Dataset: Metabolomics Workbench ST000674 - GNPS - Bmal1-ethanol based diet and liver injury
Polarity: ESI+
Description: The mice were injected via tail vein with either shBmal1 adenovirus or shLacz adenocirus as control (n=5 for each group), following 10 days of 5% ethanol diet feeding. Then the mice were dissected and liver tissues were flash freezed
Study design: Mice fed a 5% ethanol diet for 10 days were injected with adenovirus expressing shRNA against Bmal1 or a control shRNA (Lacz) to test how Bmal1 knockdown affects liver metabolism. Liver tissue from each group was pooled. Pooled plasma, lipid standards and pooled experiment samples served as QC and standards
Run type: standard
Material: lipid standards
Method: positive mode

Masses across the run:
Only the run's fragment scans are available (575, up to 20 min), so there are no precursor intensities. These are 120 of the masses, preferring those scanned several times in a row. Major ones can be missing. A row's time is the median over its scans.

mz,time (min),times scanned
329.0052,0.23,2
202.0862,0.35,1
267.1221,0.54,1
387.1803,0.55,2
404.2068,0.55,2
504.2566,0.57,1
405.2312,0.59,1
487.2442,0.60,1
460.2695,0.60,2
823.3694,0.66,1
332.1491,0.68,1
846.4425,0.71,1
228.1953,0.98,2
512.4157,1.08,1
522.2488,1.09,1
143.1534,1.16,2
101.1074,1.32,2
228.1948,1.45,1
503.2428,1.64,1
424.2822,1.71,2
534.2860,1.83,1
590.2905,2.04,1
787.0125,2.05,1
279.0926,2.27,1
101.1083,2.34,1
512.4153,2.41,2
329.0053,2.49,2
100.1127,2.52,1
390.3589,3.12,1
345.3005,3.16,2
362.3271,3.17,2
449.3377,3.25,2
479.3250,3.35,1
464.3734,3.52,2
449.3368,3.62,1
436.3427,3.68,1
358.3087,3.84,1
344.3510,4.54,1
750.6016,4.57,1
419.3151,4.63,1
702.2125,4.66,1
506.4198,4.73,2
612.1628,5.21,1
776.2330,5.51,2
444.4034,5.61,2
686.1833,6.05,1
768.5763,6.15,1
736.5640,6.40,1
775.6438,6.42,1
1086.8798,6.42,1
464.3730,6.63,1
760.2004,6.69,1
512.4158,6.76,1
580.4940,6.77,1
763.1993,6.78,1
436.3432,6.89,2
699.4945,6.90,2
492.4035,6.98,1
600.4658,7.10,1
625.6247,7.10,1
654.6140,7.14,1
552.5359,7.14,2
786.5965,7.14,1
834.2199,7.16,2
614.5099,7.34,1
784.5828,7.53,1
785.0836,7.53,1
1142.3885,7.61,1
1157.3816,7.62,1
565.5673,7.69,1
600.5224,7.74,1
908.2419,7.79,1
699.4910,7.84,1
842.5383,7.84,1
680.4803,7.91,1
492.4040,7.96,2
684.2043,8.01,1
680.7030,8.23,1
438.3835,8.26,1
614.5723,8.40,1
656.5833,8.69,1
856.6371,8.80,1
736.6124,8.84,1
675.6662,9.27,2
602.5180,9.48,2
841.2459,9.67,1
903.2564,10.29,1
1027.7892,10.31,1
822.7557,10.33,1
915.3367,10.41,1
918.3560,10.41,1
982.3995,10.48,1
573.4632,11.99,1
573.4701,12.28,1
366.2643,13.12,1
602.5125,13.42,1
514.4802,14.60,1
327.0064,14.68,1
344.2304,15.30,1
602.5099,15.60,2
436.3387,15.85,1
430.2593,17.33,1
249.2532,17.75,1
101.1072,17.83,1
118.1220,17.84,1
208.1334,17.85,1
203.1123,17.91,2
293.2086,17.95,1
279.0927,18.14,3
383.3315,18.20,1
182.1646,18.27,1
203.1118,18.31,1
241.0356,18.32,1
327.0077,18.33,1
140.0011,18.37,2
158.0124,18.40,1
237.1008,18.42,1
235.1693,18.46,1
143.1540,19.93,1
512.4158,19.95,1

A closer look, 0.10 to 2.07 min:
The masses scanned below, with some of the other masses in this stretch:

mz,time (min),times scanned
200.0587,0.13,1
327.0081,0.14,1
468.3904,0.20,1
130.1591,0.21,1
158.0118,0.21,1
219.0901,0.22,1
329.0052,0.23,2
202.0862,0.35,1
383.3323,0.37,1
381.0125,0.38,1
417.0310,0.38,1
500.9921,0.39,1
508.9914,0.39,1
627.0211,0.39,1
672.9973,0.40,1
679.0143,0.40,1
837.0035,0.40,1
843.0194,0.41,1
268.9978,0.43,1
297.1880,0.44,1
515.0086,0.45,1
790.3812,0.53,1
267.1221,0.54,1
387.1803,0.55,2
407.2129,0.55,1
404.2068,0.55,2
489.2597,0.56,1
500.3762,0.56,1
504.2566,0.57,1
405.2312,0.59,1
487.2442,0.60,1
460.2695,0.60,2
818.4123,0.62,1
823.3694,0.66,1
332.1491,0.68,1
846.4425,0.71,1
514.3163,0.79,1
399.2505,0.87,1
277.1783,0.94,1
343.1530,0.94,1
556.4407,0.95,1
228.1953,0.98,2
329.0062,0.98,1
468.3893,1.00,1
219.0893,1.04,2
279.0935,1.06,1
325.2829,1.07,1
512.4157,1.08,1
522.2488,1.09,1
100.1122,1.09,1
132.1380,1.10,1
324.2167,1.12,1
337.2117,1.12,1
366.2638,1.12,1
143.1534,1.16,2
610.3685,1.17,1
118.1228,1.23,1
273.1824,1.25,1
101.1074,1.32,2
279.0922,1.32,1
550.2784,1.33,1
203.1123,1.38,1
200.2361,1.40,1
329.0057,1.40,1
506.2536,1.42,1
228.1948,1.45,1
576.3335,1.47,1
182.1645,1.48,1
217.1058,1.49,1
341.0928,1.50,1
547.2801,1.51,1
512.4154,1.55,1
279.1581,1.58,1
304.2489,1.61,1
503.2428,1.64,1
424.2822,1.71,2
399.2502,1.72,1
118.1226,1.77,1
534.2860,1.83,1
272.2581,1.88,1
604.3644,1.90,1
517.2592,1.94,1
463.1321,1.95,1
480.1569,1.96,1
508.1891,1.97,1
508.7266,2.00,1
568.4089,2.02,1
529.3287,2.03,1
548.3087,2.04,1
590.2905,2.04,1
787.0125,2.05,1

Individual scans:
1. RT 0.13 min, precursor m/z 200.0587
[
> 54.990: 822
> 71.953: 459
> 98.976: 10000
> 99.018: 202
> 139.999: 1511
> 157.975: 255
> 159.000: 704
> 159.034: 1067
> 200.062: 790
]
Reads as calcium adduct ion (CaC7H14NO3+).

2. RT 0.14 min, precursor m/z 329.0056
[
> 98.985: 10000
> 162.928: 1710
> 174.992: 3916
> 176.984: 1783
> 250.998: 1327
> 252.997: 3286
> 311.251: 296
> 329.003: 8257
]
The ion is C9H19Cl3O4P+. The selected precursor is its M+2 isotope peak.

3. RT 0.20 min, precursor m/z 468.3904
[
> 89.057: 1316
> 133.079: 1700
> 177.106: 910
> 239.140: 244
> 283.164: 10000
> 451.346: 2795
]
The ion is C24H54NO7+. This scan alone may not settle the call.

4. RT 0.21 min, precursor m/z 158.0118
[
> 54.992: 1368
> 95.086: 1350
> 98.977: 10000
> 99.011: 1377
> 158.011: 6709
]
Reads as inorganic or metal-containing ion. This scan alone may not settle the call.

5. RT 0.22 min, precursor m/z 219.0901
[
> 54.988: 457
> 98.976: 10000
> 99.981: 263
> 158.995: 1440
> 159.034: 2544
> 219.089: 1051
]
Reads as metal adduct ion.

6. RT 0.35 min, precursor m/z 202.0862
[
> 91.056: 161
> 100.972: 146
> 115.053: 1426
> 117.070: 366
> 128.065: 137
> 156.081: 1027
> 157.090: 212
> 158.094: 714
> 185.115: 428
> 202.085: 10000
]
Best ion formula, uncertain: C12H12NO2+.

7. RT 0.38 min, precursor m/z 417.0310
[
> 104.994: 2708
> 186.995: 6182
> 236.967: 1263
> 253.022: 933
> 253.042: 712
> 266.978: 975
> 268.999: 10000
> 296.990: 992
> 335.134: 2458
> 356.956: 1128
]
Ranked ion formulas (unconfirmed): C12H15N2NaO11P+, score 0.71. The first would be C12H15N2O11P as [M+Na]+. Neutral losses: C6H12O6 to 236.967.

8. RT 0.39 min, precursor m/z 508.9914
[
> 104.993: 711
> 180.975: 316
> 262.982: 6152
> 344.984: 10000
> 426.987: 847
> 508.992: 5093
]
Reads as inorganic or metal-containing ion.

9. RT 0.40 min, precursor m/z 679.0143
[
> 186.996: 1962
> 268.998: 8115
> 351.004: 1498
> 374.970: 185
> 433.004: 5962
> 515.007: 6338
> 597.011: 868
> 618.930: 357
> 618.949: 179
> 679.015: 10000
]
Reads as salt cluster ion (C16H24O16Na9+).

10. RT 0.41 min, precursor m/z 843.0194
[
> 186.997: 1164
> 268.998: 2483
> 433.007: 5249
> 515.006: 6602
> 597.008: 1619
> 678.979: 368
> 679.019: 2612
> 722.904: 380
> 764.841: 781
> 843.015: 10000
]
Reads as salt cluster ion (C20H30O20Na11+).

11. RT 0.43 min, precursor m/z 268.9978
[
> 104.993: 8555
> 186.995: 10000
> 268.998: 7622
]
Reads as salt cluster ion (C6H9O6Na4+).

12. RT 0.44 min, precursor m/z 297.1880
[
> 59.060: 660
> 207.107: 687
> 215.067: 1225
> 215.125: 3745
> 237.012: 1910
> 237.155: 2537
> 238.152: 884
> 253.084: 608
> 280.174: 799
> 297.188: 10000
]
By mass alone: 59.060 C2H7N2+.

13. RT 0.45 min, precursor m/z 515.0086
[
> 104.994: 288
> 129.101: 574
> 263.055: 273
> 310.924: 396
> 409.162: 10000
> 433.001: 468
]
Reads as inorganic or metal-containing ion. This scan alone may not settle the call.

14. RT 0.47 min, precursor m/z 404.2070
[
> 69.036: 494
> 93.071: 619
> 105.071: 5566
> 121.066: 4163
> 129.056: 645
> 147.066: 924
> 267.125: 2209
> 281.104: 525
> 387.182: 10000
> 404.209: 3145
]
C22H30NO6+; most likely C22H26O6 as [M+NH4]+. No structure assigned.
Fragment ions:
- m/z 121.066 C8H9O+
- m/z 129.056 C6H9O3+
- m/z 147.066 C6H11O4+
- m/z 267.125 C14H19O5+
- m/z 281.104 C14H17O6+
- m/z 387.182 C22H27O6+ (NH3 lost)
- m/z 404.209 C22H30NO6+ (precursor)
Candidates for C22H26O6 [M+NH4]+, with the chance of each:
- 0.47 Cc1ccc(C2OC3COC(c4ccc(C)cc4)OC3C(C(O)CO)O2)cc1
- 0.06 Cc1cccc(C2OC3COC(c4cccc(C)c4)OC3C(C(O)CO)O2)c1
- 0.05 Cc1ccccc1C1OC2COC(c3ccccc3C)OC2C(C(O)CO)O1
- 0.04 Cc1ccc(C2OCC(C3OC(c4ccc(C)cc4)OC3C(O)CO)O2)cc1
- 0.38 none of these

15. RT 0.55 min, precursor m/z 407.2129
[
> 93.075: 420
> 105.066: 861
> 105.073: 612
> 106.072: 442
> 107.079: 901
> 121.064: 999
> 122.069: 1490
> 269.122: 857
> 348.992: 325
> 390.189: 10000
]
Ranked ion formulas (unconfirmed): C16H31N4O8+, score 0.19. By mass alone: 105.066 C3H9N2O2+.

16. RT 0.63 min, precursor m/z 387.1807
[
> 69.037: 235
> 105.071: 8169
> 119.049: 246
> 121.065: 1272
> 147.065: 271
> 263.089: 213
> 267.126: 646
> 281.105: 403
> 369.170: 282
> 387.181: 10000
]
Elutes with scan 14, and the two masses fit one molecule, C22H26O6, as [M+NH4]+ there and [M+H]+ here. So this ion is probably C22H27O6+.
Fragment ions:
- m/z 105.071 C8H9+
- m/z 121.065 C8H9O+
- m/z 387.181 C22H27O6+ (precursor)
Candidates for C22H26O6 [M+H]+, with the chance of each:
- 0.37 Cc1ccc(C2OC3COC(c4ccc(C)cc4)OC3C(C(O)CO)O2)cc1
- 0.03 Cc1ccc(C2OCC(C(O)C(O)C3COC(c4ccc(C)cc4)O3)O2)cc1
- 0.60 none of these

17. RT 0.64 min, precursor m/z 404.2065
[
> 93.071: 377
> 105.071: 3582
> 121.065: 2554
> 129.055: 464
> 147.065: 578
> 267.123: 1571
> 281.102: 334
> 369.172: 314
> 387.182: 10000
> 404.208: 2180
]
C22H30NO6+; most likely C22H26O6 as [M+NH4]+. No structure assigned.
Fragment ions:
- m/z 105.071 C8H9+
- m/z 121.065 C8H9O+
- m/z 129.055 C6H9O3+
- m/z 147.065 C6H11O4+
- m/z 267.123 C14H19O5+
- m/z 387.182 C22H27O6+ (NH3 lost)
- m/z 404.208 C22H30NO6+ (precursor)
Candidates for C22H26O6 [M+NH4]+, with the chance of each:
- 0.47 Cc1ccc(C2OC3COC(c4ccc(C)cc4)OC3C(C(O)CO)O2)cc1
- 0.06 Cc1cccc(C2OC3COC(c4cccc(C)c4)OC3C(C(O)CO)O2)c1
- 0.05 Cc1ccccc1C1OC2COC(c3ccccc3C)OC2C(C(O)CO)O1
- 0.04 Cc1ccc(C2OCC(C3OC(c4ccc(C)cc4)OC3C(O)CO)O2)cc1
- 0.38 none of these

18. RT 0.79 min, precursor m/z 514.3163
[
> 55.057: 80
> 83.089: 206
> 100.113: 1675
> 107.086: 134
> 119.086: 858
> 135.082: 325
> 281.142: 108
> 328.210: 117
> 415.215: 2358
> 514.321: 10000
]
By mass alone: 119.086 C9H11+, 107.086 C8H11+.

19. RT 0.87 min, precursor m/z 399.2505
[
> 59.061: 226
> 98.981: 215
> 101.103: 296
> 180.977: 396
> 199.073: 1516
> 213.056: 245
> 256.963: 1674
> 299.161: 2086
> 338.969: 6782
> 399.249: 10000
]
Best ion formula, uncertain: C18H40O7P+.

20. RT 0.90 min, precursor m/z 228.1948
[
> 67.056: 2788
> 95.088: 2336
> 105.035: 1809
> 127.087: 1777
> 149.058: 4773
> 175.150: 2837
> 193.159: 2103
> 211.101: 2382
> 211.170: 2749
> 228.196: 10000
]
Neutral losses: NH3 to 211.170, H2O + NH3 to 193.159.

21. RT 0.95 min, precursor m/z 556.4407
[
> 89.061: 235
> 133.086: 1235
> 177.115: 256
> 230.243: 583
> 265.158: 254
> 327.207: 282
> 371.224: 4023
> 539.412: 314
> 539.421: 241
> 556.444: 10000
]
The ion is C28H62NO9+. This scan alone may not settle the call.

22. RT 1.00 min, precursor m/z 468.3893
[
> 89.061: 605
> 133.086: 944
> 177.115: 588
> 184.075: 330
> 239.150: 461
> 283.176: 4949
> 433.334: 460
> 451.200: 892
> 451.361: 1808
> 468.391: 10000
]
Best ion formula, uncertain: C24H54NO7+. The call may need more than this one scan.
Fragment ions:
- m/z 239.150 C10H23O6+
- m/z 283.176 C12H27O7+
- m/z 468.391 C24H54NO7+ (precursor)

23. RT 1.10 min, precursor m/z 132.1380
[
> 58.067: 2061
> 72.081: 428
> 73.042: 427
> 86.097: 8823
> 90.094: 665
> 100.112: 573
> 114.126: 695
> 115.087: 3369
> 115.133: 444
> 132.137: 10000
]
C7H18NO+; most likely C7H17NO as [M+H]+. No structure assigned. Class: Organonitrogen compounds.
Fragment ions:
- m/z 72.081 C4H10N+ (C3H8O lost)
- m/z 86.097 C5H12N+ (C2H6O lost)
- m/z 100.112 C6H14N+ (CH4O lost)
- m/z 132.137 C7H18NO+ (precursor)

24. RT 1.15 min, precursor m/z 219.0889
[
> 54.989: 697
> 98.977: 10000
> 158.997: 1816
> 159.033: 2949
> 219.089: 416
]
Reads as metal adduct ion.

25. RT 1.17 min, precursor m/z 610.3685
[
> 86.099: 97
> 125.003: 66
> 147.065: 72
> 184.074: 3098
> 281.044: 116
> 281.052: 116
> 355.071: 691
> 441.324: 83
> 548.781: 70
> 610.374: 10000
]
C29H57NO10P+; most likely C29H56NO10P as [M+H]+. No structure assigned. Class: Glycerophospholipids.
Fragment ions:
- m/z 184.074 C5H15NO4P+
- m/z 610.374 C29H57NO10P+ (precursor)

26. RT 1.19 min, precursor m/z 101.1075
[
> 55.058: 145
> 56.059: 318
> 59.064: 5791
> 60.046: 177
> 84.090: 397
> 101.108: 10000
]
Best ion formula, uncertain: C5H13N2+. Possibly formed in the source.

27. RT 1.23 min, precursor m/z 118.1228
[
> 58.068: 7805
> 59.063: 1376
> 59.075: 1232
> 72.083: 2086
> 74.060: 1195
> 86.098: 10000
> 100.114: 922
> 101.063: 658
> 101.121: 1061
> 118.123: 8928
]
Best ion formula, uncertain: C6H16NO+. Another ion of the same compound would help confirm this.

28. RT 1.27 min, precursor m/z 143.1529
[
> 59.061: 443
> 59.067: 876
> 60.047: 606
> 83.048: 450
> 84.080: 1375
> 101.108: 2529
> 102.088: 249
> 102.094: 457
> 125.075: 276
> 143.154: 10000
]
Neutral losses: C3H9N to 84.080. By mass alone: 101.108 C5H13N2+, 84.080 C5H10N+. Often a marker: 84.080 (lysine or pipecolate immonium); isomers are possible.

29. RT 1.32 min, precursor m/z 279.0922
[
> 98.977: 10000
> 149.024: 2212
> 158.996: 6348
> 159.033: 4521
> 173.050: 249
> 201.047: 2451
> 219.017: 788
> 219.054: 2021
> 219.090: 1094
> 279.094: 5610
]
Reads as metal adduct ion.

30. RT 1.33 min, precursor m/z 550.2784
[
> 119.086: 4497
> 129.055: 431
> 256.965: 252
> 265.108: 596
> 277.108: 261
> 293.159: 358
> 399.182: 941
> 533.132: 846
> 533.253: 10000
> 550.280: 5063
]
Best ion formula, uncertain: C32H40NO7+.
Fragment ions:
- m/z 119.086 C9H11+
- m/z 129.055 C6H9O3+
- m/z 265.108 C14H17O5+
- m/z 399.182 C23H27O6+
- m/z 533.253 C32H37O7+ (NH3 lost)
- m/z 550.280 C32H40NO7+ (precursor)

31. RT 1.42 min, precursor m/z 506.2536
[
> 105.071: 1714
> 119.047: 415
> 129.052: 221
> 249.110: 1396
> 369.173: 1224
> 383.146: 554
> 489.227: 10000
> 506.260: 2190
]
Best ion formula, uncertain: C30H36NO6+.
Fragment ions:
- m/z 105.071 C8H9+
- m/z 369.173 C25H23NO2+•
- m/z 489.227 C30H33O6+ (NH3 lost)
- m/z 506.260 C30H36NO6+ (precursor)

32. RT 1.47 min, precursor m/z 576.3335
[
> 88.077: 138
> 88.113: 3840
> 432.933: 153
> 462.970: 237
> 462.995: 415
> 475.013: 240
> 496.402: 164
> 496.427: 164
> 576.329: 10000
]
Ranked ion formulas (unconfirmed): C35H46NO6+, score 0.10. By mass alone: 88.113 C5H14N+.

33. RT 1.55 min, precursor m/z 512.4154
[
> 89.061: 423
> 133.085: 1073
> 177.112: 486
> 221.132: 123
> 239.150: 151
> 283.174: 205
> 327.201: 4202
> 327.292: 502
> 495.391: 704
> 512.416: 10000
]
C26H58NO8+; most likely C26H54O8 as [M+NH4]+. No structure assigned.
Fragment ions:
- m/z 133.085 C6H13O3+
- m/z 177.112 C8H17O4+
- m/z 327.201 C14H31O8+
- m/z 495.391 C26H55O8+ (NH3 lost)
- m/z 512.416 C26H58NO8+ (precursor)
Candidates for C26H54O8 [M+NH4]+, with the chance of each:
- 0.14 Dodecylheptaglycol, CCCCCCCCCCCCOCCOCCOCCOCCOCCOCCOCCO
- 0.07 CCCCCCCCCCC(C)OCCOCCOCCOCCOCCOCCOCCO (in silico)
- 0.06 CCCCCCCC(CCCC)OCCOCCOCCOCCOCCOCCOCCO
- 0.73 none of these

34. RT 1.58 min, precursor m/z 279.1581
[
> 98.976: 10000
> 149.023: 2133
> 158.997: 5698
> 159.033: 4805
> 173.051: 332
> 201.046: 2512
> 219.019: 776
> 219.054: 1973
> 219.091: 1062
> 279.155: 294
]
Reads as calcium adduct ion (CaC10H27N2O4+).

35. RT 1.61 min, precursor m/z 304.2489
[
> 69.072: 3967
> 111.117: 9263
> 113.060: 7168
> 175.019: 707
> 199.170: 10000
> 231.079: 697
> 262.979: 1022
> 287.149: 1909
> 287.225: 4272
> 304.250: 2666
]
Best ion formula, uncertain: C16H34NO4+. This scan alone may not settle the call.
Fragment ions:
- m/z 111.117 C8H15+
- m/z 113.060 C6H9O2+
- m/z 199.170 C12H23O2+
- m/z 304.250 C16H34NO4+ (precursor)

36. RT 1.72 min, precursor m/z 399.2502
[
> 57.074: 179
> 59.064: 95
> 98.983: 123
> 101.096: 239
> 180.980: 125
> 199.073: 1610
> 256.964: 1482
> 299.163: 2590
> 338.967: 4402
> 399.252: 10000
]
Best ion formula, uncertain: C18H40O7P+.

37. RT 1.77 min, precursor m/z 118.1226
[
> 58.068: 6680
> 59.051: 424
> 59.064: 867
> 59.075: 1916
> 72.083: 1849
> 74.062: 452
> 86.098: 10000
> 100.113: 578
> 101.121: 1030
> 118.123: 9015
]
Best ion formula, uncertain: C6H16NO+. The call may need more than this one scan.

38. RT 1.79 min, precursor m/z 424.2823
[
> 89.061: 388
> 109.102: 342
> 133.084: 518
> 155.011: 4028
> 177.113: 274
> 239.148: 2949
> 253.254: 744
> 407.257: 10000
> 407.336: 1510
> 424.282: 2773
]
Ranked ion formulas (unconfirmed): C20H43NO6P+, score 0.61. If C20H43NO6P+: assigned ions: 407.257 C20H40O6P+, 253.254 C17H33O+, 155.011 C3H8O5P+. Neutral losses: NH3 to 407.257.

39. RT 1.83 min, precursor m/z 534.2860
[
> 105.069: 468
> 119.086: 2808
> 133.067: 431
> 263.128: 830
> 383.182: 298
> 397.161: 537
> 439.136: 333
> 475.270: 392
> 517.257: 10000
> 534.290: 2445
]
By mass alone: 119.086 C9H11+.

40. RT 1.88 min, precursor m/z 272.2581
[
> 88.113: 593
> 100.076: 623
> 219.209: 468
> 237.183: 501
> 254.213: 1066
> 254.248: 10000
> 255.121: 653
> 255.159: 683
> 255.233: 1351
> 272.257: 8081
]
Ranked ion formulas (unconfirmed): C16H34NO2+, score 0.90. The first would be C16H33NO2 as [M+H]+. If C16H34NO2+: assigned ions: 255.233 C16H31O2+, 254.248 C16H32NO+, 100.076 C5H10NO+, 88.113 C5H14N+. Neutral losses: NH3 to 255.233, H2O to 254.248.

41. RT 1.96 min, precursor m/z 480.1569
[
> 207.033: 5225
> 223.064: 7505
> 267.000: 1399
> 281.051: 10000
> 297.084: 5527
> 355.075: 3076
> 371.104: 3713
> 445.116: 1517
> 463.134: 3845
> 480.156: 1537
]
Reads as siloxane background ion.

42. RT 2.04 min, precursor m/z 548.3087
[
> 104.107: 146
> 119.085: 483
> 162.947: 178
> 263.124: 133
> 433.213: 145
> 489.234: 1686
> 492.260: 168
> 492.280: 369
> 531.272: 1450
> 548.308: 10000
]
Neutral losses: C3H9N to 489.234. By mass alone: 104.107 C5H14NO+.

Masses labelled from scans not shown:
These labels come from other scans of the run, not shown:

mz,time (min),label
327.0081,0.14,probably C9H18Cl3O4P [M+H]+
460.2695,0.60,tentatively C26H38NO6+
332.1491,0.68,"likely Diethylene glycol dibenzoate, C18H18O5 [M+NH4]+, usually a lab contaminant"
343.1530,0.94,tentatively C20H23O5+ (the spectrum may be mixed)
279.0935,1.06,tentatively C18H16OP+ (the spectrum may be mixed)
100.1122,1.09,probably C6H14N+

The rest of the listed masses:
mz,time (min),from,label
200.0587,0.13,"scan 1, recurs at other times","probably a calcium adduct ion (perhaps background, or a peak's tail)"
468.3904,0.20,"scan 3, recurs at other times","probably C24H54NO7+ (perhaps background, or a peak's tail)"
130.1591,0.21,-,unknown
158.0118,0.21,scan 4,probably an inorganic or metal-containing ion
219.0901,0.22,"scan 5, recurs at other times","probably a metal adduct ion (perhaps background, or a peak's tail)"
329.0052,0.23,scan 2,perhaps an isotope peak of C9H19Cl3O4P+
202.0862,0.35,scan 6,tentatively C12H12NO2+
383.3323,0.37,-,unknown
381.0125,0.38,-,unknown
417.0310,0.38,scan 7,unknown
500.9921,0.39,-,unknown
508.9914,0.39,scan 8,probably an inorganic or metal-containing ion
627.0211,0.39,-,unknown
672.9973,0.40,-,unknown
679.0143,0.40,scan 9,probably a salt cluster ion
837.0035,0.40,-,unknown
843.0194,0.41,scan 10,probably a salt cluster ion
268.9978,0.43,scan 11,probably a salt cluster ion
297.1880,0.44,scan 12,unknown
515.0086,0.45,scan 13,probably an inorganic or metal-containing ion
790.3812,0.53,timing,probably [2M+NH4]+ of the molecule that gives 387.1803 (C22H26O6)
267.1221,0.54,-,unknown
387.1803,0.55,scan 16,probably C22H26O6 [M+H]+
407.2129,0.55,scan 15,unknown
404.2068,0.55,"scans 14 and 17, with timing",probably [M+NH4]+ of the molecule that gives 387.1803 (C22H26O6)
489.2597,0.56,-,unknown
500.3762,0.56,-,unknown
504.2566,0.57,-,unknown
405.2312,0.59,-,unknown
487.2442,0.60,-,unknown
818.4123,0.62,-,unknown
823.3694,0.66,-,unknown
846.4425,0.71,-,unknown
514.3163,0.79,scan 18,unknown
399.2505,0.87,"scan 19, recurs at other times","tentatively C18H40O7P+ (perhaps background, or a peak's tail)"
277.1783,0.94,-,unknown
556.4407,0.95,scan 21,probably C28H62NO9+
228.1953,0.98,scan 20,unknown
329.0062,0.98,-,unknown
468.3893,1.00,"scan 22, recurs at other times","tentatively C24H54NO7+ (perhaps background, or a peak's tail)"
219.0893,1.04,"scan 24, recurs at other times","probably a metal adduct ion (perhaps background, or a peak's tail)"
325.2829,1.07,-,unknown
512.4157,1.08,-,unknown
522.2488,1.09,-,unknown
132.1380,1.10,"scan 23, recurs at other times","probably C7H17NO [M+H]+ (perhaps background, or a peak's tail)"
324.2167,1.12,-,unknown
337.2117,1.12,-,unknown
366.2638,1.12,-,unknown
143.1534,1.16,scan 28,unknown
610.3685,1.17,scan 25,probably C29H56NO10P [M+H]+
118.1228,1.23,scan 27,tentatively C6H16NO+
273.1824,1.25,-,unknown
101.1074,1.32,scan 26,tentatively C5H13N2+
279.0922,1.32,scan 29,probably a metal adduct ion
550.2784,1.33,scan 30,tentatively C32H40NO7+
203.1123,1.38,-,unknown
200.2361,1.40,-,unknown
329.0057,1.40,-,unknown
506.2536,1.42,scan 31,tentatively C30H36NO6+
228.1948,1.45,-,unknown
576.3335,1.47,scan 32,unknown
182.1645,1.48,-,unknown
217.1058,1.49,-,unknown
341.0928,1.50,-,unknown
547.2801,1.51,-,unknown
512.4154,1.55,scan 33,probably C26H54O8 [M+NH4]+
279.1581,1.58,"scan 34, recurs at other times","probably a calcium adduct ion (perhaps background, or a peak's tail)"
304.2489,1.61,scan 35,tentatively C16H34NO4+
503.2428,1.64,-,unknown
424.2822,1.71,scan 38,unknown
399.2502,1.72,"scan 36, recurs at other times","tentatively C18H40O7P+ (perhaps background, or a peak's tail)"
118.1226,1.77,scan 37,tentatively C6H16NO+
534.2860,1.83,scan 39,unknown
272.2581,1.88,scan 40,unknown
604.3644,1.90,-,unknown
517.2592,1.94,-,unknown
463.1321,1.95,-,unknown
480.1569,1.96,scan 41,probably a siloxane background ion
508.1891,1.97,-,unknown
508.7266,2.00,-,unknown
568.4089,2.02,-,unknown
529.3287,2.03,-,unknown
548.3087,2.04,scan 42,unknown
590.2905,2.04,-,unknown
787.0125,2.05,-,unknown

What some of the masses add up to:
- At 0.55 min, 3 masses probably come from one molecule, C22H26O6: 387.1803 [M+H]+, 404.2068 [M+NH4]+ and 790.3812 [2M+NH4]+.